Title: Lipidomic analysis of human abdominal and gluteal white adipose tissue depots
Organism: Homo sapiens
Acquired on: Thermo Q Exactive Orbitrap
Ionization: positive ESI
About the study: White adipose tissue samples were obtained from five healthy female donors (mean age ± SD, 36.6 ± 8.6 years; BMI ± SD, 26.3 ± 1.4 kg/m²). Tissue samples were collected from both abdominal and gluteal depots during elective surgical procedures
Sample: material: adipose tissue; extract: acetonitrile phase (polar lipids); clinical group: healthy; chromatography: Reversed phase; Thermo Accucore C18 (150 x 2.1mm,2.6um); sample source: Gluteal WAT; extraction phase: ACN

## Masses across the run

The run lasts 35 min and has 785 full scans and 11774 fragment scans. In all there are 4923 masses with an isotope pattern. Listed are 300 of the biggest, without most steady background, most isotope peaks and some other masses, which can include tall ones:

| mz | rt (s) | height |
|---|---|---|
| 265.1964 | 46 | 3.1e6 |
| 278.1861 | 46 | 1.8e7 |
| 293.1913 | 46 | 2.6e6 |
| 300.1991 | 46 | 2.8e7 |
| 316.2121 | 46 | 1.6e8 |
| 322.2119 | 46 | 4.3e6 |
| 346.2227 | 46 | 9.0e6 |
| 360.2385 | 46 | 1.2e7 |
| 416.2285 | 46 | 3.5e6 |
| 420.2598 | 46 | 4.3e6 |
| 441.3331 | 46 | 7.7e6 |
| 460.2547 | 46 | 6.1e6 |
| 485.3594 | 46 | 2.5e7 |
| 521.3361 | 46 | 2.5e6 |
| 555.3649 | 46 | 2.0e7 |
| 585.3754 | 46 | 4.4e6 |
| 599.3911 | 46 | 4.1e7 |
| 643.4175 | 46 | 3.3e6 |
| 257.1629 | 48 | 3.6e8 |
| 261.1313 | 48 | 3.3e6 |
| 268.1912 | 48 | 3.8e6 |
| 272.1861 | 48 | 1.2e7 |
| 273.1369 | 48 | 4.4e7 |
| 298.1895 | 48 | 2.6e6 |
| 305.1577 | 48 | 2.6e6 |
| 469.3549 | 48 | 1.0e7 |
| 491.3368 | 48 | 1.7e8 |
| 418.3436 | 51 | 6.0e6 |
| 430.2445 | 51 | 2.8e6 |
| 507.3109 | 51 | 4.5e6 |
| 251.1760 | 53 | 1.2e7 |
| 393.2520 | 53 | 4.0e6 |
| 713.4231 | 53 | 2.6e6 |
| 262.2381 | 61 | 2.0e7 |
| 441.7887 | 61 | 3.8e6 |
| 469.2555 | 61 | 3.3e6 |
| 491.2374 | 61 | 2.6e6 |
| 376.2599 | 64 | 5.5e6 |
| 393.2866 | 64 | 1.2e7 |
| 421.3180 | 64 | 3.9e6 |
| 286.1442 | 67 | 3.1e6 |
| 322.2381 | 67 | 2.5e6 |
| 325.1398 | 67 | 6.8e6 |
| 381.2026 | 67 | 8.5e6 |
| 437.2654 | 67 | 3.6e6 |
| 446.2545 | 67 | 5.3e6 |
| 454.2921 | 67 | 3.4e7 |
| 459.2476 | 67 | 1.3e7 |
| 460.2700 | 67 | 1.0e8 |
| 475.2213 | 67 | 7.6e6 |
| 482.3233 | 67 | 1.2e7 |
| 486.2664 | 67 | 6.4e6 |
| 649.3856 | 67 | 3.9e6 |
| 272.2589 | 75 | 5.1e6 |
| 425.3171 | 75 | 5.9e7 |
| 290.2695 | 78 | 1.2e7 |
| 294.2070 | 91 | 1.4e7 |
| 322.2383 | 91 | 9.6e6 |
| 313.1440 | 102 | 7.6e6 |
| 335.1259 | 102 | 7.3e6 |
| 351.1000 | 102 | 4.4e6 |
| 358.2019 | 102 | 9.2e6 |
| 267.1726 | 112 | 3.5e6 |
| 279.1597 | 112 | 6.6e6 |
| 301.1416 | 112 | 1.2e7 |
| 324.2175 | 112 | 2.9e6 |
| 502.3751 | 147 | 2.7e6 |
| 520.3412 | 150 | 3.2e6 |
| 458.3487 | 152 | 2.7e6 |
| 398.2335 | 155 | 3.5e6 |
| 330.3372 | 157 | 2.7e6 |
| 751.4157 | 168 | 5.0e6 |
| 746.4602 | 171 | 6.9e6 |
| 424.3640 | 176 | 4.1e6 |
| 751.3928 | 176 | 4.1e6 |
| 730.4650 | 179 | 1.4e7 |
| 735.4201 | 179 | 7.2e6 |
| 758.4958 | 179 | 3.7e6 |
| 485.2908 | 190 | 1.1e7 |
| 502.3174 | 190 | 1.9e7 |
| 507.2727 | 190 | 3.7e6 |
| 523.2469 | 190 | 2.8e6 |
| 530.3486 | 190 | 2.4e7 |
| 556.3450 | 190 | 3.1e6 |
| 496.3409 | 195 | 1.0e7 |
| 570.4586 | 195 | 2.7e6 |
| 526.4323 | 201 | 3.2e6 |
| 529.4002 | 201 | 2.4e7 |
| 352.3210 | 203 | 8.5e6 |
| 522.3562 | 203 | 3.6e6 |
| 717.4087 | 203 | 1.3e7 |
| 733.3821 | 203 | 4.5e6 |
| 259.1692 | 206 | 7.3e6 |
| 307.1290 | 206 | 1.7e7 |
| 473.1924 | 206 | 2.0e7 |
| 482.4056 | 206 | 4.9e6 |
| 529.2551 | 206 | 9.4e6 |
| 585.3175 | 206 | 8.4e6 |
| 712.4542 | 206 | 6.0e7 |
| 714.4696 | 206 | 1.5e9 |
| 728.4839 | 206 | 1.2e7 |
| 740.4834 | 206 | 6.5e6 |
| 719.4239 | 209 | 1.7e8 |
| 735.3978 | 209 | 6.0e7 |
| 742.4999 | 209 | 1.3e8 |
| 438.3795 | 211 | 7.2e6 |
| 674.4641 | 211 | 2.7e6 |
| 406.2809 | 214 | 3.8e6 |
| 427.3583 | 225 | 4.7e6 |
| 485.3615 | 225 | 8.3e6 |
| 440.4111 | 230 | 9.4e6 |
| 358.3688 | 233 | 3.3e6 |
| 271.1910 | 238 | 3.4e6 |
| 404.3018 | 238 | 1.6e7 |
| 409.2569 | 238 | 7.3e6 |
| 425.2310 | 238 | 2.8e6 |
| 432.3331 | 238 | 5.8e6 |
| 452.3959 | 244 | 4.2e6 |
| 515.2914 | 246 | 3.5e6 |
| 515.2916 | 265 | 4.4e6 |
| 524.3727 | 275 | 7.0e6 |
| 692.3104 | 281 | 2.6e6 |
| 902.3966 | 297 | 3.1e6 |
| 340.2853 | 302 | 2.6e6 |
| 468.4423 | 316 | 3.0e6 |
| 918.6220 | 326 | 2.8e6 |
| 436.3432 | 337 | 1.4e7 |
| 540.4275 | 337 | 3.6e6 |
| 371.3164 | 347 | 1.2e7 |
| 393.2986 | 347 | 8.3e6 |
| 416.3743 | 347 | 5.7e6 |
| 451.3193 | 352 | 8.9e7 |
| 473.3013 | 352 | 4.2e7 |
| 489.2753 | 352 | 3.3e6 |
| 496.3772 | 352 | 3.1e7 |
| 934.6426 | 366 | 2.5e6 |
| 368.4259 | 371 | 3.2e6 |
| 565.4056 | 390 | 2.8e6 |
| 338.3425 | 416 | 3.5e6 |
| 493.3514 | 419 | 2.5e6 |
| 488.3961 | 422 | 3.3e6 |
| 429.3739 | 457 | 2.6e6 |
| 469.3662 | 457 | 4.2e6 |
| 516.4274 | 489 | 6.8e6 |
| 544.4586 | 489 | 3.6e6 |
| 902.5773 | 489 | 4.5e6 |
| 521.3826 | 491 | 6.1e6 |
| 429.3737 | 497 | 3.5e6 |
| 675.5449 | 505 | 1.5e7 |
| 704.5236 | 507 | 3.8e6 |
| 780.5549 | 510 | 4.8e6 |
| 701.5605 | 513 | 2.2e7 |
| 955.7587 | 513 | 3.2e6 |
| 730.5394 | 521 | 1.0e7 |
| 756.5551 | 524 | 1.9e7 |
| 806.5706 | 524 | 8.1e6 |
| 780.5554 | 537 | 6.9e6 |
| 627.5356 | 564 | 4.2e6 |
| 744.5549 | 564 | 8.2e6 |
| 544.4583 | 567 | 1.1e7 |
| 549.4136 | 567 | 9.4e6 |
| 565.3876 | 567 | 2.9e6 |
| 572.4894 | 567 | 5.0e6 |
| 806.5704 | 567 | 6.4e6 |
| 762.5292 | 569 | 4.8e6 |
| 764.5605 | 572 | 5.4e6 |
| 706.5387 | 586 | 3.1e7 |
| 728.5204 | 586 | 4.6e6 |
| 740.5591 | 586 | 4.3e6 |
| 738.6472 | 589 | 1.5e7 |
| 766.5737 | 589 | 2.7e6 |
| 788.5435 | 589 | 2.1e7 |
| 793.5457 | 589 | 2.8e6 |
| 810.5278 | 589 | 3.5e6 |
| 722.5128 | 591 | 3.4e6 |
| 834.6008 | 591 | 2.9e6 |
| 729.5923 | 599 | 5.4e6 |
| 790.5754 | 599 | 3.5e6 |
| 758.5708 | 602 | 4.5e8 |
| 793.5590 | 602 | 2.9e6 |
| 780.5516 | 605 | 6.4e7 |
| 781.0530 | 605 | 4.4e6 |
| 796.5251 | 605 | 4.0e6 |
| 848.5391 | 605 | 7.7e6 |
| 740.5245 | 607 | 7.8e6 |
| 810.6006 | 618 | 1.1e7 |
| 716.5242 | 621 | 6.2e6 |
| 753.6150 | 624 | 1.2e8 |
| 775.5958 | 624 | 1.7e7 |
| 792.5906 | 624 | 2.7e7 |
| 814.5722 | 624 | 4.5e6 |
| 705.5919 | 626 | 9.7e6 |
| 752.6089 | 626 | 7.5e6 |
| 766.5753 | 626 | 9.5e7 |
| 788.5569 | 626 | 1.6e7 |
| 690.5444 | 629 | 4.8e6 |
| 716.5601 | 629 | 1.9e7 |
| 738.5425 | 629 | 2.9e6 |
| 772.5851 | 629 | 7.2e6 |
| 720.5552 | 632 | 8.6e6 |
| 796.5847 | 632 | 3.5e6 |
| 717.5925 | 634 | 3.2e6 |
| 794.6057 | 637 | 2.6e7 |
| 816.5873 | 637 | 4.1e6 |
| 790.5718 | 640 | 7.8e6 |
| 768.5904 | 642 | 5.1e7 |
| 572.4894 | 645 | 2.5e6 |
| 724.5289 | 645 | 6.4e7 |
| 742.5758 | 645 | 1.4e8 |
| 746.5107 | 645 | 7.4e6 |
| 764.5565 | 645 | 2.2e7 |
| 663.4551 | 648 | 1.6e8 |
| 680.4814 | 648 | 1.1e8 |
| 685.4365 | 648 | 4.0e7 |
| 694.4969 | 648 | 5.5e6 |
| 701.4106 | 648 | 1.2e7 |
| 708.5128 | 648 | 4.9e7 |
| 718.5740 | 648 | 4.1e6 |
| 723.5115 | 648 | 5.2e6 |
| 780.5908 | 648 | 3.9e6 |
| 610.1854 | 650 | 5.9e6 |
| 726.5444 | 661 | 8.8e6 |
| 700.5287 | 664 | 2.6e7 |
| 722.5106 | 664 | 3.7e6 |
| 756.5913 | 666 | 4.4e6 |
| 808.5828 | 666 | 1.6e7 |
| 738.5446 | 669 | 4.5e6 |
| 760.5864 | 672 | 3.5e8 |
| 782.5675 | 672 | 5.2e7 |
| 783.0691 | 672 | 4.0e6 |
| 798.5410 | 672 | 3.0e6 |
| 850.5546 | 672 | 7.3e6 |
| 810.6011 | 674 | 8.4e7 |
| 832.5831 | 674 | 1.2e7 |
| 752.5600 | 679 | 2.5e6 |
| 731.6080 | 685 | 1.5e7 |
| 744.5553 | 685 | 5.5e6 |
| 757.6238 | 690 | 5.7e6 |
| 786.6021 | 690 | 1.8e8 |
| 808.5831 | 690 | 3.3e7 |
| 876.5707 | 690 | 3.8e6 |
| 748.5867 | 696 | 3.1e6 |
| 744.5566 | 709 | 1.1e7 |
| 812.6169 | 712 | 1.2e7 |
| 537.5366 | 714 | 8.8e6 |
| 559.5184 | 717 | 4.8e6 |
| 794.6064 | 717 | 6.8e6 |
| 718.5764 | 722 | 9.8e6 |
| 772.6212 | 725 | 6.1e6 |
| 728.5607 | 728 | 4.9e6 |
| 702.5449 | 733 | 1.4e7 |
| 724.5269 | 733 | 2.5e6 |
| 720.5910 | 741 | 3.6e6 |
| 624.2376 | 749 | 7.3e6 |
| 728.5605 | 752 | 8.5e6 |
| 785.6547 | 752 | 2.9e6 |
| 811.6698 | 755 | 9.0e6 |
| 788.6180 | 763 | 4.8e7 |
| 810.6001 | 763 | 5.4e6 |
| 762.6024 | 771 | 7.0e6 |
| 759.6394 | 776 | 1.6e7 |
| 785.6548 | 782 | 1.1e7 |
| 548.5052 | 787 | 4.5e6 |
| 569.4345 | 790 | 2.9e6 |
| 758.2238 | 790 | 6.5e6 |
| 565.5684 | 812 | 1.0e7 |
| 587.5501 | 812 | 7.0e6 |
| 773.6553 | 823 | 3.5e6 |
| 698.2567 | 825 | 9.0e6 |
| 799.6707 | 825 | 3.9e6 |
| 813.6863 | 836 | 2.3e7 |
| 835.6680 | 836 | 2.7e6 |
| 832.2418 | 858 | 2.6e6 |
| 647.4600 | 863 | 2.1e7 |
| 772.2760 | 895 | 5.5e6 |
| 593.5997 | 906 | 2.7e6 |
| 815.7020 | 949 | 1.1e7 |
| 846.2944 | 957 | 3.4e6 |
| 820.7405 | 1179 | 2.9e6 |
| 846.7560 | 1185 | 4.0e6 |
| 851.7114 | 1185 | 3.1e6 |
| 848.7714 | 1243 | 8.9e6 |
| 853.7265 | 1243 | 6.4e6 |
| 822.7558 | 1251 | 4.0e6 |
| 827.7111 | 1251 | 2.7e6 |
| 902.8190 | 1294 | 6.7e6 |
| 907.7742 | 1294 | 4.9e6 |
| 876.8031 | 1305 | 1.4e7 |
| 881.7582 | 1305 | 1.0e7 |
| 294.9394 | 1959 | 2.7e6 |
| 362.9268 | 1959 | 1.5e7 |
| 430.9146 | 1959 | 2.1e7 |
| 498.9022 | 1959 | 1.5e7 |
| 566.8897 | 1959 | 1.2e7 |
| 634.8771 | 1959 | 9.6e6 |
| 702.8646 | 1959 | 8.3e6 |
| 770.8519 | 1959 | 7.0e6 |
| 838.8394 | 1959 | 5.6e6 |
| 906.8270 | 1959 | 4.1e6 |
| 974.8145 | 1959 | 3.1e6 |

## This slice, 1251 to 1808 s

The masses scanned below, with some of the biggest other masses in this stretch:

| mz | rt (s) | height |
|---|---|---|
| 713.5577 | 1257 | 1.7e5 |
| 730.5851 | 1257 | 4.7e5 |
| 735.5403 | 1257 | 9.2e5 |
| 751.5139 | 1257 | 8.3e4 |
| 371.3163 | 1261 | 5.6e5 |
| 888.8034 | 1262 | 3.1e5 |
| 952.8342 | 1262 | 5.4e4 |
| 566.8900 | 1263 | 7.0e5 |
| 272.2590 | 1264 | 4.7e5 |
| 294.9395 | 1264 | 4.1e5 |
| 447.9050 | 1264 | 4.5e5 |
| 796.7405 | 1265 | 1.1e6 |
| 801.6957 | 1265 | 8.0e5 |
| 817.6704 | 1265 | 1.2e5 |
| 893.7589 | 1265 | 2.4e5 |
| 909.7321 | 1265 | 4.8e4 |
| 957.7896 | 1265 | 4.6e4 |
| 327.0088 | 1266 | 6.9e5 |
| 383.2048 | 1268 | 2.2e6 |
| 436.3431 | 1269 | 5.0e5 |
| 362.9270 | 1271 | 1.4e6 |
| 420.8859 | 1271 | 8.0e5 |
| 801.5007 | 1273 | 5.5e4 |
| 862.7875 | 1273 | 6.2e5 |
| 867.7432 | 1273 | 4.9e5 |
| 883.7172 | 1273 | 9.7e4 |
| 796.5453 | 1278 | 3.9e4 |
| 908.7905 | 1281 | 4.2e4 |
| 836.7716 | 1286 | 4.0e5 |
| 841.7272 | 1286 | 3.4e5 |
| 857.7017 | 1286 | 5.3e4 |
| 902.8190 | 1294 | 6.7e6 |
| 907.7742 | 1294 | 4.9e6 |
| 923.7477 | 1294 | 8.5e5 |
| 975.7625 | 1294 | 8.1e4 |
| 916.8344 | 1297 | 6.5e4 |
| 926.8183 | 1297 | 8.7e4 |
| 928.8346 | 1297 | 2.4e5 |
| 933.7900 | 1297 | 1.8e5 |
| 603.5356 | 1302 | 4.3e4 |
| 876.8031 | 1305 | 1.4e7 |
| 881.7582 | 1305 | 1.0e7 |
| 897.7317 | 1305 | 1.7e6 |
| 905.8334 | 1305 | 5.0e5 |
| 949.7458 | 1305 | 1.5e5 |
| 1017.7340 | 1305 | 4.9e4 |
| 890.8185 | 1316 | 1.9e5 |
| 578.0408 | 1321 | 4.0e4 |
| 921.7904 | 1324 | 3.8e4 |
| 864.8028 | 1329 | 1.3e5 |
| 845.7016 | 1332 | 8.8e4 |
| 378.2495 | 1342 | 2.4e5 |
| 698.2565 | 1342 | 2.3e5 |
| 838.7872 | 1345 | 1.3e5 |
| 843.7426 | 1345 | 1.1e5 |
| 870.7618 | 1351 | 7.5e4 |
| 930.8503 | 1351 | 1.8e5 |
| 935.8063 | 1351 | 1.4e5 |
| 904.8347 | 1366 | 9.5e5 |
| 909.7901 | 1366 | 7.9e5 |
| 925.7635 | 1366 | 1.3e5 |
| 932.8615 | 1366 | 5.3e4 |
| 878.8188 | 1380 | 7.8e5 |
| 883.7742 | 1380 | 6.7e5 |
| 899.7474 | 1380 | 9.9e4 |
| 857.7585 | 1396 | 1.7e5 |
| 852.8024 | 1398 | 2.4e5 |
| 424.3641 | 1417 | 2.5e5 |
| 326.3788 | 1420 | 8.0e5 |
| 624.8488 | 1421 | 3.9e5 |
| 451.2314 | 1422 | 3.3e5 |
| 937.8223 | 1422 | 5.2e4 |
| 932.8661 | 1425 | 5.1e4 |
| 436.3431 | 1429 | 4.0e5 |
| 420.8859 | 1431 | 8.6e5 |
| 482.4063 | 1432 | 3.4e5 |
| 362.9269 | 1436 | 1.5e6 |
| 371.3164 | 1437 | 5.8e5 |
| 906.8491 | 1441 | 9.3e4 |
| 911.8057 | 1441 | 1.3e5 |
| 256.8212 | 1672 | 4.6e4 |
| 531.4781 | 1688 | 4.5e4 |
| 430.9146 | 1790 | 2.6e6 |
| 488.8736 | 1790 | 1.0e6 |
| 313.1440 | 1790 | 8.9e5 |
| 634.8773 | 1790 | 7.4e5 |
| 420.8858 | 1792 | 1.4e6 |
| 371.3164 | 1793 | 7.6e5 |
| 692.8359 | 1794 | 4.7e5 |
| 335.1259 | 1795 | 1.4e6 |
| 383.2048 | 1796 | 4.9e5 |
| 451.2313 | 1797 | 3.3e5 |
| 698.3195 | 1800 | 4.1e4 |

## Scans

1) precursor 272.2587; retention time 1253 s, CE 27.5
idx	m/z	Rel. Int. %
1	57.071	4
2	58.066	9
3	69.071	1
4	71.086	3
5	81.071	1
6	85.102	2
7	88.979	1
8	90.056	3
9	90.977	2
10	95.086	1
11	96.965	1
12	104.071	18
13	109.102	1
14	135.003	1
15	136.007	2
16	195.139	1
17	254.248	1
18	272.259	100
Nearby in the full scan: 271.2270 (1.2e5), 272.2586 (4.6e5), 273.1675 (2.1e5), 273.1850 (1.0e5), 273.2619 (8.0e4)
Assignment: Likely 2-(Dodecyldimethylammonio)acetate, CCCCCCCCCCCC[N+](C)(C)CC(=O)[O-] or a close isomer (C16H33NO2, [M+H]+). Class: Carboxylic acids and derivatives.
Peak formulas, by exact mass:
  57.071 C4H9+
  58.066 C3H8N+
  69.071 C5H9+
  71.086 C5H11+
  85.102 C6H13+
  90.056 C3H8NO2+
  95.086 C7H11+
  104.071 C4H10NO2+
  109.102 C8H13+
  254.248 C16H32NO+ loss of H2O
  272.259 C16H34NO2+ (precursor)

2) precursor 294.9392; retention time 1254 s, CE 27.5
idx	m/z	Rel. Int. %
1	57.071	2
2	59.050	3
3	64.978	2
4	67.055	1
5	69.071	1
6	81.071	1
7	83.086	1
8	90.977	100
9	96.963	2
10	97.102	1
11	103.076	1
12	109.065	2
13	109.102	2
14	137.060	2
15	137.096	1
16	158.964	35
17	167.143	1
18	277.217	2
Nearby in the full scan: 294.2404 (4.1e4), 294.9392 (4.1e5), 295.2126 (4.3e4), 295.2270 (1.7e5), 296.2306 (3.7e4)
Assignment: Reads as salt cluster ion.

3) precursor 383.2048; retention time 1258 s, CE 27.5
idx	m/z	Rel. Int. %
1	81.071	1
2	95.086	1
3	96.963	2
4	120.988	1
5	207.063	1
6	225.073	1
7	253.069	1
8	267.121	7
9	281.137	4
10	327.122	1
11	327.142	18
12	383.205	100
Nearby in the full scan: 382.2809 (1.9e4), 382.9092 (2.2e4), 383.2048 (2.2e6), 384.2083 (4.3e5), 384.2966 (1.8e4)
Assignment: [M+Na]+ of C18H32O7, probably Tributyl citrate, CCCCOC(=O)CC(O)(CC(=O)OCCCC)C(=O)OCCCC. Class: Carboxylic acids and derivatives.
Peak formulas, by exact mass:
  95.086 C7H11+
  207.063 C9H12NaO4+
  267.121 C12H20NaO5+
  281.137 C13H22NaO5+
  327.142 C14H24NaO7+ loss of C4H8
  383.205 C18H32NaO7+ (precursor)
Ranked candidates for C18H32O7 [M+Na]+:
  Tributyl citrate, CCCCOC(=O)CC(O)(CC(=O)OCCCC)C(=O)OCCCC: 89%
  tris(2-methylpropyl) 2-hydroxypropane-1,2,3-tricarboxylate, CC(C)COC(=O)CC(O)(CC(=O)OCC(C)C)C(=O)OCC(C)C: 6%
  something else: 5%

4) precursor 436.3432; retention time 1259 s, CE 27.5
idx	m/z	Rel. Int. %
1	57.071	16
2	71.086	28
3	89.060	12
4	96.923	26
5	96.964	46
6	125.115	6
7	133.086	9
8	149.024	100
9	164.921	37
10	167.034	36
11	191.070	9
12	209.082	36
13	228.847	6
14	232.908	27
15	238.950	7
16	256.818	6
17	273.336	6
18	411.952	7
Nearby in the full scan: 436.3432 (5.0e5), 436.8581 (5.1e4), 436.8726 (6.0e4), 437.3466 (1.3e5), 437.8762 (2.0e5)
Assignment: Tentatively Diisononyl phthalate, CC(C)CCCCCCOC(=O)c1ccccc1C(=O)OCCCCCCC(C)C or a related isomer (C26H42O4, [M+NH4]+). Class: Benzene and substituted derivatives.
Peak formulas, by exact mass:
  57.071 C4H9+
  71.086 C5H11+
  149.024 C8H5O3+
  167.034 C8H7O4+
  191.070 C11H11O3+
  209.082 C11H13O4+
Ranked candidates for C26H42O4 [M+NH4]+:
  Diisononyl phthalate, CC(C)CCCCCCOC(=O)c1ccccc1C(=O)OCCCCCCC(C)C: 26%
  3-O-pentadecyl 1-O-propyl benzene-1,3-dicarboxylate, CCCCCCCCCCCCCCCOC(=O)c1cccc(C(=O)OCCC)c1: 3%
  Dinonyl phthalate, CCCCCCCCCOC(=O)c1ccccc1C(=O)OCCCCCCCCC: 3%
  Octyl decyl phthalate, CCCCCCCCCCOC(=O)c1ccccc1C(=O)OCCCCCCCC: 3%
  something else: 65%

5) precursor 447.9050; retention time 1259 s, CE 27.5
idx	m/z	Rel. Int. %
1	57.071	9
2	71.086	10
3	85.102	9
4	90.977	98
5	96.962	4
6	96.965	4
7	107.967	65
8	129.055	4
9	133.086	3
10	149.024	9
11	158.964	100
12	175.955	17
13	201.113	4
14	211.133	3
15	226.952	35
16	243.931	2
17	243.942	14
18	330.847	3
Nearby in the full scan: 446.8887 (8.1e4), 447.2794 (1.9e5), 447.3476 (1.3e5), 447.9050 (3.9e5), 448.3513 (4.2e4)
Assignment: Reads as inorganic or metal-containing ion.

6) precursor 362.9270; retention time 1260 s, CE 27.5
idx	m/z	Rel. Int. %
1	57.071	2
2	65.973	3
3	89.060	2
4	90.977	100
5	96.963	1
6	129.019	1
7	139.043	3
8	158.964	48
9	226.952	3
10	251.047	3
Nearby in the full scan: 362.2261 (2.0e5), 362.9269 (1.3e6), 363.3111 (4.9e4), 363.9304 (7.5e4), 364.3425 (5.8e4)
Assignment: Reads as salt cluster ion.

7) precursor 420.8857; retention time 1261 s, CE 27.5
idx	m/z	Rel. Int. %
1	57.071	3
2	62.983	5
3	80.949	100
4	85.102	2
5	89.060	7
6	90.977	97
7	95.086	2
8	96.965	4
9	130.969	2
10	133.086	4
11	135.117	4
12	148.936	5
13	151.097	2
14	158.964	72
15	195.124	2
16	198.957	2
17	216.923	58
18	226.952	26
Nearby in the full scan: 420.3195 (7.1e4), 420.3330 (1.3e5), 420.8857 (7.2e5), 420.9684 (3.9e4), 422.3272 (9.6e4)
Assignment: Reads as inorganic or metal-containing ion.

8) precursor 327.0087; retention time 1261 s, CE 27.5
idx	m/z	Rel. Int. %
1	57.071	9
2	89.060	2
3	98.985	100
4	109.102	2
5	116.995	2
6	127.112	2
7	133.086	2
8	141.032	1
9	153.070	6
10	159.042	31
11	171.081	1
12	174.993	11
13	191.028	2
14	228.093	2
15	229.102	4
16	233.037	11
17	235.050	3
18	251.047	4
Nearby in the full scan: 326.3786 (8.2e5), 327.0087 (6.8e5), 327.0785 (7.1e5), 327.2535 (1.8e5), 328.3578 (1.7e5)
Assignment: Best ion formula, uncertain: C9H19Cl3O4P+. The spectrum may be mixed.

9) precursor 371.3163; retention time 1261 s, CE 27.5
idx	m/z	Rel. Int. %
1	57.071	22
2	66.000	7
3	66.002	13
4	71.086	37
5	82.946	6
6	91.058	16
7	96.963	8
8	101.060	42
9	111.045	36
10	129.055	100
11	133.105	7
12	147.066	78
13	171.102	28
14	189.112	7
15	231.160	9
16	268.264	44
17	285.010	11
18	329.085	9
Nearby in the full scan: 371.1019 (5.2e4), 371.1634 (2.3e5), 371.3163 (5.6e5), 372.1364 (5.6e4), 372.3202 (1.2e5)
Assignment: Tentatively Di(2-ethylhexyl) adipate, CCCCC(CC)COC(=O)CCCCC(=O)OCC(CC)CCCC (C22H42O4, [M+H]+). Class: Fatty Acyls.
Peak formulas, by exact mass:
  57.071 C4H9+
  71.086 C5H11+
  101.060 C5H9O2+
  111.045 C6H7O2+
  129.055 C6H9O3+
  147.066 C6H11O4+
  171.102 C9H15O3+
  189.112 C9H17O4+
  231.160 C12H23O4+
Ranked candidates for C22H42O4 [M+H]+:
  Di(2-ethylhexyl) adipate, CCCCC(CC)COC(=O)CCCCC(=O)OCC(CC)CCCC: 67%
  Dioctyl adipate, CCCCCCCCOC(=O)CCCCC(=O)OCCCCCCCC: 8%
  something else: 25%

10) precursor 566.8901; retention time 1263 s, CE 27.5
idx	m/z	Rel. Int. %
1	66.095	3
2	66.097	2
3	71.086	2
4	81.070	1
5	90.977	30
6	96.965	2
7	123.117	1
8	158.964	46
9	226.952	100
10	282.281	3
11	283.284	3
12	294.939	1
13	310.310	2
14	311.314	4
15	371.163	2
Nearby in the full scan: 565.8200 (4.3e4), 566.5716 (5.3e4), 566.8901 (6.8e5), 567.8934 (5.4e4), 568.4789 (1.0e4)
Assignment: Reads as salt cluster ion.

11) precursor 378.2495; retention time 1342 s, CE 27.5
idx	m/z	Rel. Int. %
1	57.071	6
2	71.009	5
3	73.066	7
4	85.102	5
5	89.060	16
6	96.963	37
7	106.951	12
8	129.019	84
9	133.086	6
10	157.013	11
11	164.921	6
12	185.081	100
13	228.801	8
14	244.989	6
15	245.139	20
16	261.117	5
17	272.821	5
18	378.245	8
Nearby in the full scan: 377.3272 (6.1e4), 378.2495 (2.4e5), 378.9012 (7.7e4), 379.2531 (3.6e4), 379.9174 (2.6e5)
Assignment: [M+NH4]+ of C18H32O7, probably Tributyl citrate, CCCCOC(=O)CC(O)(CC(=O)OCCCC)C(=O)OCCCC. Class: Carboxylic acids and derivatives.
Peak formulas, by exact mass:
  57.071 C4H9+ from *CCCC
  73.066 C4H9O+ from *OCCCC
  85.102 C6H13+
  89.060 C4H9O2+
  129.019 C5H5O4+
  133.086 C6H13O3+
  157.013 C6H5O5+
  185.081 C9H13O4+
  245.139 C12H21O5+ from *C(O)(CC(=O)OCCCC)C(=O)OCCCC
  378.245 C18H36NO7+ (precursor)
Ranked candidates for C18H32O7 [M+NH4]+:
  Tributyl citrate, CCCCOC(=O)CC(O)(CC(=O)OCCCC)C(=O)OCCCC: 71%
  tris(2-methylpropyl) 2-hydroxypropane-1,2,3-tricarboxylate, CC(C)COC(=O)CC(O)(CC(=O)OCC(C)C)C(=O)OCC(C)C: 5%
  dibutyl 2-(1-butylperoxyethenyl)-2-hydroxybutanedioate, C=C(OOCCCC)C(O)(CC(=O)OCCCC)C(=O)OCCCC: 3%
  something else: 21%

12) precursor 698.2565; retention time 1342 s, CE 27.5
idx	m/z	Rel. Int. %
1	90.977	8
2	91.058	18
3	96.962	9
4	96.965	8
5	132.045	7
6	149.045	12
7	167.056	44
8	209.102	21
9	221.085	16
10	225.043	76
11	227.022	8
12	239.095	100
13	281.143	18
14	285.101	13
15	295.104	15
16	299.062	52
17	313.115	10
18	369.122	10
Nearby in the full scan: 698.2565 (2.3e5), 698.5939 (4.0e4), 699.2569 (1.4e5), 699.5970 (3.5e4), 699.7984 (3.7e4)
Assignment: Reads as siloxane background ion.

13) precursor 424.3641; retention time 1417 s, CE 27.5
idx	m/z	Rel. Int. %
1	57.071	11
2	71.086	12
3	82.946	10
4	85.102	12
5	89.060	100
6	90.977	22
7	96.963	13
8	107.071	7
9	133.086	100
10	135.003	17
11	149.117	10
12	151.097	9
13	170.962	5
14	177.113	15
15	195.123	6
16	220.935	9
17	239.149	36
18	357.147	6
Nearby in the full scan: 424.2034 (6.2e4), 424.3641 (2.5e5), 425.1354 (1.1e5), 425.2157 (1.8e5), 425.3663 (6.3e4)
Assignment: Likely Laureth-5, CCCCCCCCCCCCOCCOCCOCCOCCOCCO or a close isomer (C22H46O6, [M+NH4]+). Class: Organooxygen compounds.
Peak formulas, by exact mass:
  57.071 C4H9+
  71.086 C5H11+
  85.102 C6H13+
  107.071 C4H11O3+
  149.117 C7H17O3+
  151.097 C6H15O4+
  195.123 C8H19O5+
  239.149 C10H23O6+
Ranked candidates for C22H46O6 [M+NH4]+:
  Laureth-5, CCCCCCCCCCCCOCCOCCOCCOCCOCCO: 29%
  CCCCCCCCCCC(C)OCCOCCOCCOCCOCCO: 11%
  something else: 60%

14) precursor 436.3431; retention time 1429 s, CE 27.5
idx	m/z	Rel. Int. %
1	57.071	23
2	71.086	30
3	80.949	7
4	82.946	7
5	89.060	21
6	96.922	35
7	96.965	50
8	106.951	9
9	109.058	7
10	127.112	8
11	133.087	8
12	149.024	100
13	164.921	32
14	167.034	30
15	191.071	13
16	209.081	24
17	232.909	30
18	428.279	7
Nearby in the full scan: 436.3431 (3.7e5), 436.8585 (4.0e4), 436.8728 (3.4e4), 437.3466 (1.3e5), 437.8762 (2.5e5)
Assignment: Tentatively Diisononyl phthalate, CC(C)CCCCCCOC(=O)c1ccccc1C(=O)OCCCCCCC(C)C or a related isomer (C26H42O4, [M+NH4]+). Class: Benzene and substituted derivatives.
Peak formulas, by exact mass:
  57.071 C4H9+
  71.086 C5H11+
  127.112 C8H15O+
  149.024 C8H5O3+
  167.034 C8H7O4+
  191.071 C11H11O3+
  209.081 C11H13O4+
Ranked candidates for C26H42O4 [M+NH4]+:
  Diisononyl phthalate, CC(C)CCCCCCOC(=O)c1ccccc1C(=O)OCCCCCCC(C)C: 26%
  3-O-pentadecyl 1-O-propyl benzene-1,3-dicarboxylate, CCCCCCCCCCCCCCCOC(=O)c1cccc(C(=O)OCCC)c1: 3%
  Dinonyl phthalate, CCCCCCCCCOC(=O)c1ccccc1C(=O)OCCCCCCCCC: 3%
  Octyl decyl phthalate, CCCCCCCCCCOC(=O)c1ccccc1C(=O)OCCCCCCCC: 3%
  something else: 65%

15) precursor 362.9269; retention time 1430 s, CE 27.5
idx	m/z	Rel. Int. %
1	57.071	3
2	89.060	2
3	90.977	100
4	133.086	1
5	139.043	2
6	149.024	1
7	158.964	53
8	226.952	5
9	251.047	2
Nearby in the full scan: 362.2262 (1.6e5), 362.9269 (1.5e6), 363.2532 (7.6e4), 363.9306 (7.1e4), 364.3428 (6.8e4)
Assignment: Reads as salt cluster ion.

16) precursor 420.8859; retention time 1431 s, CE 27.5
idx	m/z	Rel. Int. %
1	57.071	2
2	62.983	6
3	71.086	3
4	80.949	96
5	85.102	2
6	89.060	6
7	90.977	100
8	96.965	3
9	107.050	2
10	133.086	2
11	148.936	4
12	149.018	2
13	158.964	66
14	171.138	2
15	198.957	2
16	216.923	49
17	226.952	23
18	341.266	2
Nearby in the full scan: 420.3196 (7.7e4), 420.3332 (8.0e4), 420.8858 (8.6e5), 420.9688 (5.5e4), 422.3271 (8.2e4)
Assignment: Reads as inorganic or metal-containing ion.

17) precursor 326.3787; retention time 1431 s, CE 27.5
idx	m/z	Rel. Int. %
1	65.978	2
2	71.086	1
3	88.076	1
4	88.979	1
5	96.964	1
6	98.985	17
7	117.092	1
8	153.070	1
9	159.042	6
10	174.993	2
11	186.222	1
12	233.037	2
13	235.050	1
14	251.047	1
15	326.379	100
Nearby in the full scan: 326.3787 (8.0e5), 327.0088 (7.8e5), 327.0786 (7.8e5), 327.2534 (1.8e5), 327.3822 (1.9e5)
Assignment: Best ion formula, uncertain: C22H48N+.

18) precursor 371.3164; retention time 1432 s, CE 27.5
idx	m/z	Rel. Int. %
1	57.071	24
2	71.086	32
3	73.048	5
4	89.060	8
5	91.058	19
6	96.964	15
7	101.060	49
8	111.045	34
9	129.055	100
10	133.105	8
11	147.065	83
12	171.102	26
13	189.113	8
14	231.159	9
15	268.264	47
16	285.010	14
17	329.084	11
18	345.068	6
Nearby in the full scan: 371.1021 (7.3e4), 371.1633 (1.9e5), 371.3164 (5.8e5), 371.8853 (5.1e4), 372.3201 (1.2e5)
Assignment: Tentatively Di(2-ethylhexyl) adipate, CCCCC(CC)COC(=O)CCCCC(=O)OCC(CC)CCCC (C22H42O4, [M+H]+). Class: Fatty Acyls.
Peak formulas, by exact mass:
  57.071 C4H9+
  71.086 C5H11+
  101.060 C5H9O2+
  111.045 C6H7O2+
  129.055 C6H9O3+
  147.065 C6H11O4+
  171.102 C9H15O3+
  189.113 C9H17O4+
  231.159 C12H23O4+
Ranked candidates for C22H42O4 [M+H]+:
  Di(2-ethylhexyl) adipate, CCCCC(CC)COC(=O)CCCCC(=O)OCC(CC)CCCC: 68%
  Dioctyl adipate, CCCCCCCCOC(=O)CCCCC(=O)OCCCCCCCC: 8%
  something else: 24%

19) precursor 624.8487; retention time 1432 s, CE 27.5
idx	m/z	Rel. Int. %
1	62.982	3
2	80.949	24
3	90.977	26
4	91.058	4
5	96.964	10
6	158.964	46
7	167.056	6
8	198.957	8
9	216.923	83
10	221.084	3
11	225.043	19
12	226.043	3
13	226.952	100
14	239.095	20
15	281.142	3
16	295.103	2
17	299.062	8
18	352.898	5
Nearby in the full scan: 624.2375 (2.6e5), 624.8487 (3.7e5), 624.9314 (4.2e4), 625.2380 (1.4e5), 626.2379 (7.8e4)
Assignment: Reads as inorganic or metal-containing ion.

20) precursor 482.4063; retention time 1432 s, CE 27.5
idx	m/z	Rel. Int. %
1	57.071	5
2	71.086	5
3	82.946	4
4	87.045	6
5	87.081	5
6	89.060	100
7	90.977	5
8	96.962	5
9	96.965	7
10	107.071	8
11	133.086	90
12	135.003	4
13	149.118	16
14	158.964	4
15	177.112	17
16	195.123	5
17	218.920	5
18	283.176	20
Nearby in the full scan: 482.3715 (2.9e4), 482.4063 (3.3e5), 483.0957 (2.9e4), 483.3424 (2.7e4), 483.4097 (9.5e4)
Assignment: Ion C25H56NO7+, likely [M+NH4]+ of C25H52O7; structure open. Class: Organooxygen compounds.
Peak formulas, by exact mass:
  57.071 C4H9+
  71.086 C5H11+
  87.045 C4H7O2+
  87.081 C5H11O+
  107.071 C4H11O3+
  149.118 C7H17O3+
  195.123 C8H19O5+
  283.176 C12H27O7+
Ranked candidates for C25H52O7 [M+NH4]+:
  CCCCCCCCCCCCCOCCOCCOCCOCCOCCOCCO: 24%
  CCCCCCCCCCCC(C)OCCOCCOCCOCCOCCOCCO (in silico): 8%
  something else: 68%

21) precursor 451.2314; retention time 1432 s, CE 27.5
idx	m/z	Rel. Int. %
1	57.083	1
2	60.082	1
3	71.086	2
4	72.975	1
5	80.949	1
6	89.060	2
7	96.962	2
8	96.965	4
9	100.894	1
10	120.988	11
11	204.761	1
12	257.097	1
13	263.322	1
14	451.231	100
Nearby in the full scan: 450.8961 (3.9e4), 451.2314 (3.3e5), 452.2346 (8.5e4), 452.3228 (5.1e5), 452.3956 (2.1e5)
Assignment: The ion is C22H36NaO8+. Another ion of the same compound would help confirm this.

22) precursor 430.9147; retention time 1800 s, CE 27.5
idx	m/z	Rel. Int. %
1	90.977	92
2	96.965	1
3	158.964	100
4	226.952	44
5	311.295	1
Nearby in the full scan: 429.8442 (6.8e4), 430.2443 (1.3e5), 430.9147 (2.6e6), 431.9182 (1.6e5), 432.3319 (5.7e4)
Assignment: Reads as salt cluster ion.

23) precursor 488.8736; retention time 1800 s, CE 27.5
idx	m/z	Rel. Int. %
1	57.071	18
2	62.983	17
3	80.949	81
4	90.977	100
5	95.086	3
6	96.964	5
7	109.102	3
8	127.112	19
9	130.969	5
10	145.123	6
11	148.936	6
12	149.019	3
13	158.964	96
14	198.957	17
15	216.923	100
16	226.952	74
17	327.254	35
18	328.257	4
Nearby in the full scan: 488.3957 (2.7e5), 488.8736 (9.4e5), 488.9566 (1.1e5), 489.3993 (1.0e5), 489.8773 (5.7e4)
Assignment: Reads as inorganic or metal-containing ion.

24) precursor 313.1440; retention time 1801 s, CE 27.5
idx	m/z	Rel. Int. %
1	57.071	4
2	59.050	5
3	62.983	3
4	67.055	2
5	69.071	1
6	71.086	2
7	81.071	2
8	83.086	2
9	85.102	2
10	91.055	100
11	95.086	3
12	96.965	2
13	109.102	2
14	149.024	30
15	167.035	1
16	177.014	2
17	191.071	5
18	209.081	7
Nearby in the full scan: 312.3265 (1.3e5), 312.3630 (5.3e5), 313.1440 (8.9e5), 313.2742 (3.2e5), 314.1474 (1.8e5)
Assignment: Likely Benzyl butyl phthalate, CCCCOC(=O)c1ccccc1C(=O)OCc1ccccc1 or a close isomer (C19H20O4, [M+H]+). Class: Benzene and substituted derivatives.
Peak formulas, by exact mass:
  57.071 C4H9+
  59.050 C3H7O+
  91.055 C7H7+
  149.024 C8H5O3+
  191.071 C11H11O3+
  209.081 C11H13O4+

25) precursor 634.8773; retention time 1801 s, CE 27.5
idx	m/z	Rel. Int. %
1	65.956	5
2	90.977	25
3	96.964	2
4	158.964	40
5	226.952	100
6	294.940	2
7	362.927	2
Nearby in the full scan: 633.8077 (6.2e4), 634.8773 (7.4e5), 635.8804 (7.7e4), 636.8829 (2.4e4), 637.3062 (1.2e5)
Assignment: Reads as salt cluster ion.

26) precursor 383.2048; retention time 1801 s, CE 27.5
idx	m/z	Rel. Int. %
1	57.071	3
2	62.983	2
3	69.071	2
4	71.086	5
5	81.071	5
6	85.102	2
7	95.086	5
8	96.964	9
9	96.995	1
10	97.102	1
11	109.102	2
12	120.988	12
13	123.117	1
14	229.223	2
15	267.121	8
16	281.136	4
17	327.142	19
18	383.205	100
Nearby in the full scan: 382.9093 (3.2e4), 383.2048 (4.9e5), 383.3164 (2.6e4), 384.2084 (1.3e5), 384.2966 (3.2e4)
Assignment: [M+Na]+ of C18H32O7, probably Tributyl citrate, CCCCOC(=O)CC(O)(CC(=O)OCCCC)C(=O)OCCCC. Class: Carboxylic acids and derivatives.
Peak formulas, by exact mass:
  57.071 C4H9+ from *CCCC
  69.071 C5H9+
  71.086 C5H11+
  81.071 C6H9+
  85.102 C6H13+
  95.086 C7H11+
  97.102 C7H13+
  109.102 C8H13+
  123.117 C9H15+
  267.121 C12H20NaO5+
  281.136 C13H22NaO5+
  327.142 C14H24NaO7+ loss of C4H8
  383.205 C18H32NaO7+ (precursor)
Ranked candidates for C18H32O7 [M+Na]+:
  Tributyl citrate, CCCCOC(=O)CC(O)(CC(=O)OCCCC)C(=O)OCCCC: 87%
  tris(2-methylpropyl) 2-hydroxypropane-1,2,3-tricarboxylate, CC(C)COC(=O)CC(O)(CC(=O)OCC(C)C)C(=O)OCC(C)C: 4%
  something else: 9%

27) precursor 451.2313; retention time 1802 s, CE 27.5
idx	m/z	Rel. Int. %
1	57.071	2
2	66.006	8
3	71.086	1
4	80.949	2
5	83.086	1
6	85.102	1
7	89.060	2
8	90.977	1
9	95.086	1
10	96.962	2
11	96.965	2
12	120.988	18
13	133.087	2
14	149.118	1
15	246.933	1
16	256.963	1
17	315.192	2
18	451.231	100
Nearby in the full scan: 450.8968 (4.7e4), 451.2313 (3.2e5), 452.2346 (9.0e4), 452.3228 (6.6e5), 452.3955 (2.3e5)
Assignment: The ion is C22H36NaO8+. Another ion of the same compound would help confirm this.

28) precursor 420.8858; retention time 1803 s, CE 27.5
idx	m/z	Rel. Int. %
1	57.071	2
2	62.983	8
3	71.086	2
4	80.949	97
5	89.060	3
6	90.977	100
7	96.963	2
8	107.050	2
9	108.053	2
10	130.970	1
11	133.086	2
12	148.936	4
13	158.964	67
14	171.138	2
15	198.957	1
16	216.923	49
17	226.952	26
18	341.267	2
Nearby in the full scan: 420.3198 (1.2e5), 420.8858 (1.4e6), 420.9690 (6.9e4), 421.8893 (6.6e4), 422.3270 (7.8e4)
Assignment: Reads as inorganic or metal-containing ion.

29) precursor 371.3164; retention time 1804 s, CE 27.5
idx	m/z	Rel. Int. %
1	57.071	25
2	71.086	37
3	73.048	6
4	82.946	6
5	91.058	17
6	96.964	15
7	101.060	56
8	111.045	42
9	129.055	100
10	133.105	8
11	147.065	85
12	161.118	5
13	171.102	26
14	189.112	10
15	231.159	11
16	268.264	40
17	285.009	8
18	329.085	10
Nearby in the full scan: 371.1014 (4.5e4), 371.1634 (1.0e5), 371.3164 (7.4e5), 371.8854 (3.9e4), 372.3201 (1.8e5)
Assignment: [M+H]+ of C22H42O4, probably Di(2-ethylhexyl) adipate, CCCCC(CC)COC(=O)CCCCC(=O)OCC(CC)CCCC. Class: Fatty Acyls.
Peak formulas, by exact mass:
  57.071 C4H9+ from *CCCC
  71.086 C5H11+
  101.060 C5H9O2+
  111.045 C6H7O2+
  129.055 C6H9O3+
  147.065 C6H11O4+
  161.118 C8H17O3+
  171.102 C9H15O3+
  189.112 C9H17O4+
  231.159 C12H23O4+
Ranked candidates for C22H42O4 [M+H]+:
  Di(2-ethylhexyl) adipate, CCCCC(CC)COC(=O)CCCCC(=O)OCC(CC)CCCC: 85%
  something else: 15%

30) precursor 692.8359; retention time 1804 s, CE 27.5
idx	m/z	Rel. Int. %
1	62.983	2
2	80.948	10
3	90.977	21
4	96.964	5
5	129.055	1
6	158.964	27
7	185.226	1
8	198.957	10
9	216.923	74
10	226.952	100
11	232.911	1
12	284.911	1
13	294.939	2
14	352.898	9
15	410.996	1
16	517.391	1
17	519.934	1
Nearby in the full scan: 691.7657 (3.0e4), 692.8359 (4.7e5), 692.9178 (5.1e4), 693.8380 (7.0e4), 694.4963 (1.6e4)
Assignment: Reads as inorganic or metal-containing ion.

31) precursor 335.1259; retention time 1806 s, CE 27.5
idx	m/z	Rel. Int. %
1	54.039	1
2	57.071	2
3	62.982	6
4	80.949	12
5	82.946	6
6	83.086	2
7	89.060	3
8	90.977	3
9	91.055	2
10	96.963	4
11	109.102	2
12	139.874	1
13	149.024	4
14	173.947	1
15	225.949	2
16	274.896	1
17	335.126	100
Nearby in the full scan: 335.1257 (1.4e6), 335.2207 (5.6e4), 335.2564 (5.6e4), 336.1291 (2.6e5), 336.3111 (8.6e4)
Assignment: The ion is C19H20NaO4+. Another ion of the same compound would help confirm this.

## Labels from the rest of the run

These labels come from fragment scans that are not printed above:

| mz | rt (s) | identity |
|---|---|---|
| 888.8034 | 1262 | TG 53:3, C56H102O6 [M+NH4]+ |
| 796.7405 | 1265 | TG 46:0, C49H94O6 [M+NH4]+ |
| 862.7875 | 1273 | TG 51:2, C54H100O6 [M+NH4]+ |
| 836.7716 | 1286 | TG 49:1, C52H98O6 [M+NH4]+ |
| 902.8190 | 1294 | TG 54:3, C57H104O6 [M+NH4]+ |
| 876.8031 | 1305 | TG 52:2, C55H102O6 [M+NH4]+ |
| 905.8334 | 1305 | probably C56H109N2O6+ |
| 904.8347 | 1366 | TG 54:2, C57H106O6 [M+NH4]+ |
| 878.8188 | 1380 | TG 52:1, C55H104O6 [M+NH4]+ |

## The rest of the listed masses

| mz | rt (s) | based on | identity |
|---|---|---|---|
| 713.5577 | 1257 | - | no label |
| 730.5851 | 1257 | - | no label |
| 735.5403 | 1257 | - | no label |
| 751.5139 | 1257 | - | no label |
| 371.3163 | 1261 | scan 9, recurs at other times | tentatively Di(2-ethylhexyl) adipate, C22H42O4 [M+H]+, usually a lab contaminant (perhaps background, or a peak's tail) |
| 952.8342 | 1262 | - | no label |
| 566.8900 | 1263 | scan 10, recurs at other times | probably a salt cluster ion (perhaps background, or a peak's tail) |
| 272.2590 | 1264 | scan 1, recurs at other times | likely 2-(Dodecyldimethylammonio)acetate or an isomer, C16H33NO2 [M+H]+, usually a lab contaminant (perhaps background, or a peak's tail) |
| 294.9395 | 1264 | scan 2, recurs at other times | probably a salt cluster ion (perhaps background, or a peak's tail) |
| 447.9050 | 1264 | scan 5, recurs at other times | probably an inorganic or metal-containing ion (perhaps background, or a peak's tail) |
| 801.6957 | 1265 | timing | probably [M+Na]+ of the molecule that gives 796.7405 (TG 46:0) |
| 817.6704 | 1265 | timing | probably [M+K]+ of the molecule that gives 796.7405 (TG 46:0) |
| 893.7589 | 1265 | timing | probably [M+Na]+ of the molecule that gives 888.8034 (TG 53:3) |
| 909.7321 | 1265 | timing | probably [M+K]+ of the molecule that gives 888.8034 (TG 53:3) |
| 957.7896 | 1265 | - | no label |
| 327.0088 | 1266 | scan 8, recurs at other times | tentatively C9H19Cl3O4P+ (the spectrum may be mixed) (perhaps background, or a peak's tail) |
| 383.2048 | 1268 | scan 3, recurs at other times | likely Tributyl citrate, C18H32O7 [M+Na]+, usually a lab contaminant (perhaps background, or a peak's tail) |
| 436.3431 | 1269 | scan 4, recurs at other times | tentatively Diisononyl phthalate or an isomer, C26H42O4 [M+NH4]+, usually a lab contaminant (perhaps background, or a peak's tail) |
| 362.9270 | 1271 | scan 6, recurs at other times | probably a salt cluster ion (perhaps background, or a peak's tail) |
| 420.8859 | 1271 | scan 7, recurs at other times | probably an inorganic or metal-containing ion (perhaps background, or a peak's tail) |
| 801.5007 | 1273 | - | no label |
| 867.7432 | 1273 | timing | probably [M+Na]+ of the molecule that gives 862.7875 (TG 51:2) |
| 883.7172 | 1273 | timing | probably [M+K]+ of the molecule that gives 862.7875 (TG 51:2) |
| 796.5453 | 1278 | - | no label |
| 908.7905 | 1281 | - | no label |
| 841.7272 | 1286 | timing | probably [M+Na]+ of the molecule that gives 836.7716 (TG 49:1) |
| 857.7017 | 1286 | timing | probably [M+K]+ of the molecule that gives 836.7716 (TG 49:1) |
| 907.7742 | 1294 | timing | probably [M+Na]+ of the molecule that gives 902.8190 (TG 54:3) |
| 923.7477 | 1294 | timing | probably [M+K]+ of the molecule that gives 902.8190 (TG 54:3) |
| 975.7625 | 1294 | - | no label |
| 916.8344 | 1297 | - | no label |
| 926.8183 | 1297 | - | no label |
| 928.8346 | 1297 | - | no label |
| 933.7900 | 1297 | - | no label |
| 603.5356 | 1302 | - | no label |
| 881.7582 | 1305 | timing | probably [M+Na]+ of the molecule that gives 876.8031 (TG 52:2) |
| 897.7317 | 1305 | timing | probably [M+K]+ of the molecule that gives 876.8031 (TG 52:2) |
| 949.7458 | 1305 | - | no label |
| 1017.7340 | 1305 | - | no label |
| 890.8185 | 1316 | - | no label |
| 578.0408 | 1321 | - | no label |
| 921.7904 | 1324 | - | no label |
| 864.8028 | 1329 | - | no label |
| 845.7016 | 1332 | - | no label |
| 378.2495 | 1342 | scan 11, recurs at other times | likely Tributyl citrate, C18H32O7 [M+NH4]+, usually a lab contaminant (perhaps background, or a peak's tail) |
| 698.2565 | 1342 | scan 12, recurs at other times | probably a siloxane background ion (perhaps background, or a peak's tail) |
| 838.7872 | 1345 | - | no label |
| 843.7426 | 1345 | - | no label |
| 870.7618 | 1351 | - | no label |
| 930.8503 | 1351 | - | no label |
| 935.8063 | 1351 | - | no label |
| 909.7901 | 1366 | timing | probably [M+Na]+ of the molecule that gives 904.8347 (TG 54:2) |
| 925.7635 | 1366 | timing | probably [M+K]+ of the molecule that gives 904.8347 (TG 54:2) |
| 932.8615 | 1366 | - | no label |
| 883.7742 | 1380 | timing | probably [M+Na]+ of the molecule that gives 878.8188 (TG 52:1) |
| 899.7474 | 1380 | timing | probably [M+K]+ of the molecule that gives 878.8188 (TG 52:1) |
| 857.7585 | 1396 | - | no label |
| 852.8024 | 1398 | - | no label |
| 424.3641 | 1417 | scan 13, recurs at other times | likely Laureth-5 or an isomer, C22H46O6 [M+NH4]+, usually a lab contaminant (perhaps background, or a peak's tail) |
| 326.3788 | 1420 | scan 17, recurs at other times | tentatively C22H48N+ (perhaps background, or a peak's tail) |
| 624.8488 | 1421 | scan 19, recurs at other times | probably an inorganic or metal-containing ion (perhaps background, or a peak's tail) |
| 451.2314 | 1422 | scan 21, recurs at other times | probably C22H36NaO8+ (perhaps background, or a peak's tail) |
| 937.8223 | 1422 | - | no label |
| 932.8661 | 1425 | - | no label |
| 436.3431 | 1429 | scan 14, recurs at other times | tentatively Diisononyl phthalate or an isomer, C26H42O4 [M+NH4]+, usually a lab contaminant (perhaps background, or a peak's tail) |
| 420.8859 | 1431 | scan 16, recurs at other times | probably an inorganic or metal-containing ion (perhaps background, or a peak's tail) |
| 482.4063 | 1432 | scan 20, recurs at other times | probably C25H52O7 [M+NH4]+ (perhaps background, or a peak's tail) |
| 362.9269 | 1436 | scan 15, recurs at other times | probably a salt cluster ion (perhaps background, or a peak's tail) |
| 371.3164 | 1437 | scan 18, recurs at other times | tentatively Di(2-ethylhexyl) adipate, C22H42O4 [M+H]+, usually a lab contaminant (perhaps background, or a peak's tail) |
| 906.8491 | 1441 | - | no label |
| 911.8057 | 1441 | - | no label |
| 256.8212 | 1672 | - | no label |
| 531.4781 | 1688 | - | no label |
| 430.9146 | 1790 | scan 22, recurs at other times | probably a salt cluster ion (perhaps background, or a peak's tail) |
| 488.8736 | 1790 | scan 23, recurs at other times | probably an inorganic or metal-containing ion (perhaps background, or a peak's tail) |
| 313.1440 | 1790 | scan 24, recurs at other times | likely Benzyl butyl phthalate or an isomer, C19H20O4 [M+H]+, usually a lab contaminant (perhaps background, or a peak's tail) |
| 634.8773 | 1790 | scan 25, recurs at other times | probably a salt cluster ion (perhaps background, or a peak's tail) |
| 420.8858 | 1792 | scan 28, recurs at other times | probably an inorganic or metal-containing ion (perhaps background, or a peak's tail) |
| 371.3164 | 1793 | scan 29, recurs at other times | likely Di(2-ethylhexyl) adipate, C22H42O4 [M+H]+, usually a lab contaminant (perhaps background, or a peak's tail) |
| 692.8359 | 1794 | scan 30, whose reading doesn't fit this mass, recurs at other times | no label (perhaps background, or a peak's tail) |
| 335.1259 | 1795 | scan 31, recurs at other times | probably C19H20NaO4+ (perhaps background, or a peak's tail) |
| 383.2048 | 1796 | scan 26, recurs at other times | likely Tributyl citrate, C18H32O7 [M+Na]+, usually a lab contaminant (perhaps background, or a peak's tail) |
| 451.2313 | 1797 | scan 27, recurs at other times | probably C22H36NaO8+ (perhaps background, or a peak's tail) |
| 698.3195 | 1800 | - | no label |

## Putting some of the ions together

- At 1262 s, 3 masses probably come from one molecule, TG 53:3 (C56H102O6): 888.8034 [M+NH4]+, 893.7589 [M+Na]+ and 909.7321 [M+K]+.
- At 1265 s, 3 masses probably come from one molecule, TG 46:0 (C49H94O6): 796.7405 [M+NH4]+, 801.6957 [M+Na]+ and 817.6704 [M+K]+.
- At 1273 s, 3 masses probably come from one molecule, TG 51:2 (C54H100O6): 862.7875 [M+NH4]+, 867.7432 [M+Na]+ and 883.7172 [M+K]+.
- At 1286 s, 3 masses probably come from one molecule, TG 49:1 (C52H98O6): 836.7716 [M+NH4]+, 841.7272 [M+Na]+ and 857.7017 [M+K]+.
- At 1294 s, 3 masses probably come from one molecule, TG 54:3 (C57H104O6): 902.8190 [M+NH4]+, 907.7742 [M+Na]+ and 923.7477 [M+K]+.
- At 1305 s, 3 masses probably come from one molecule, TG 52:2 (C55H102O6): 876.8031 [M+NH4]+, 881.7582 [M+Na]+ and 897.7317 [M+K]+.
- At 1366 s, 3 masses probably come from one molecule, TG 54:2 (C57H106O6): 904.8347 [M+NH4]+, 909.7901 [M+Na]+ and 925.7635 [M+K]+.
- At 1380 s, 3 masses probably come from one molecule, TG 52:1 (C55H104O6): 878.8188 [M+NH4]+, 883.7742 [M+Na]+ and 899.7474 [M+K]+.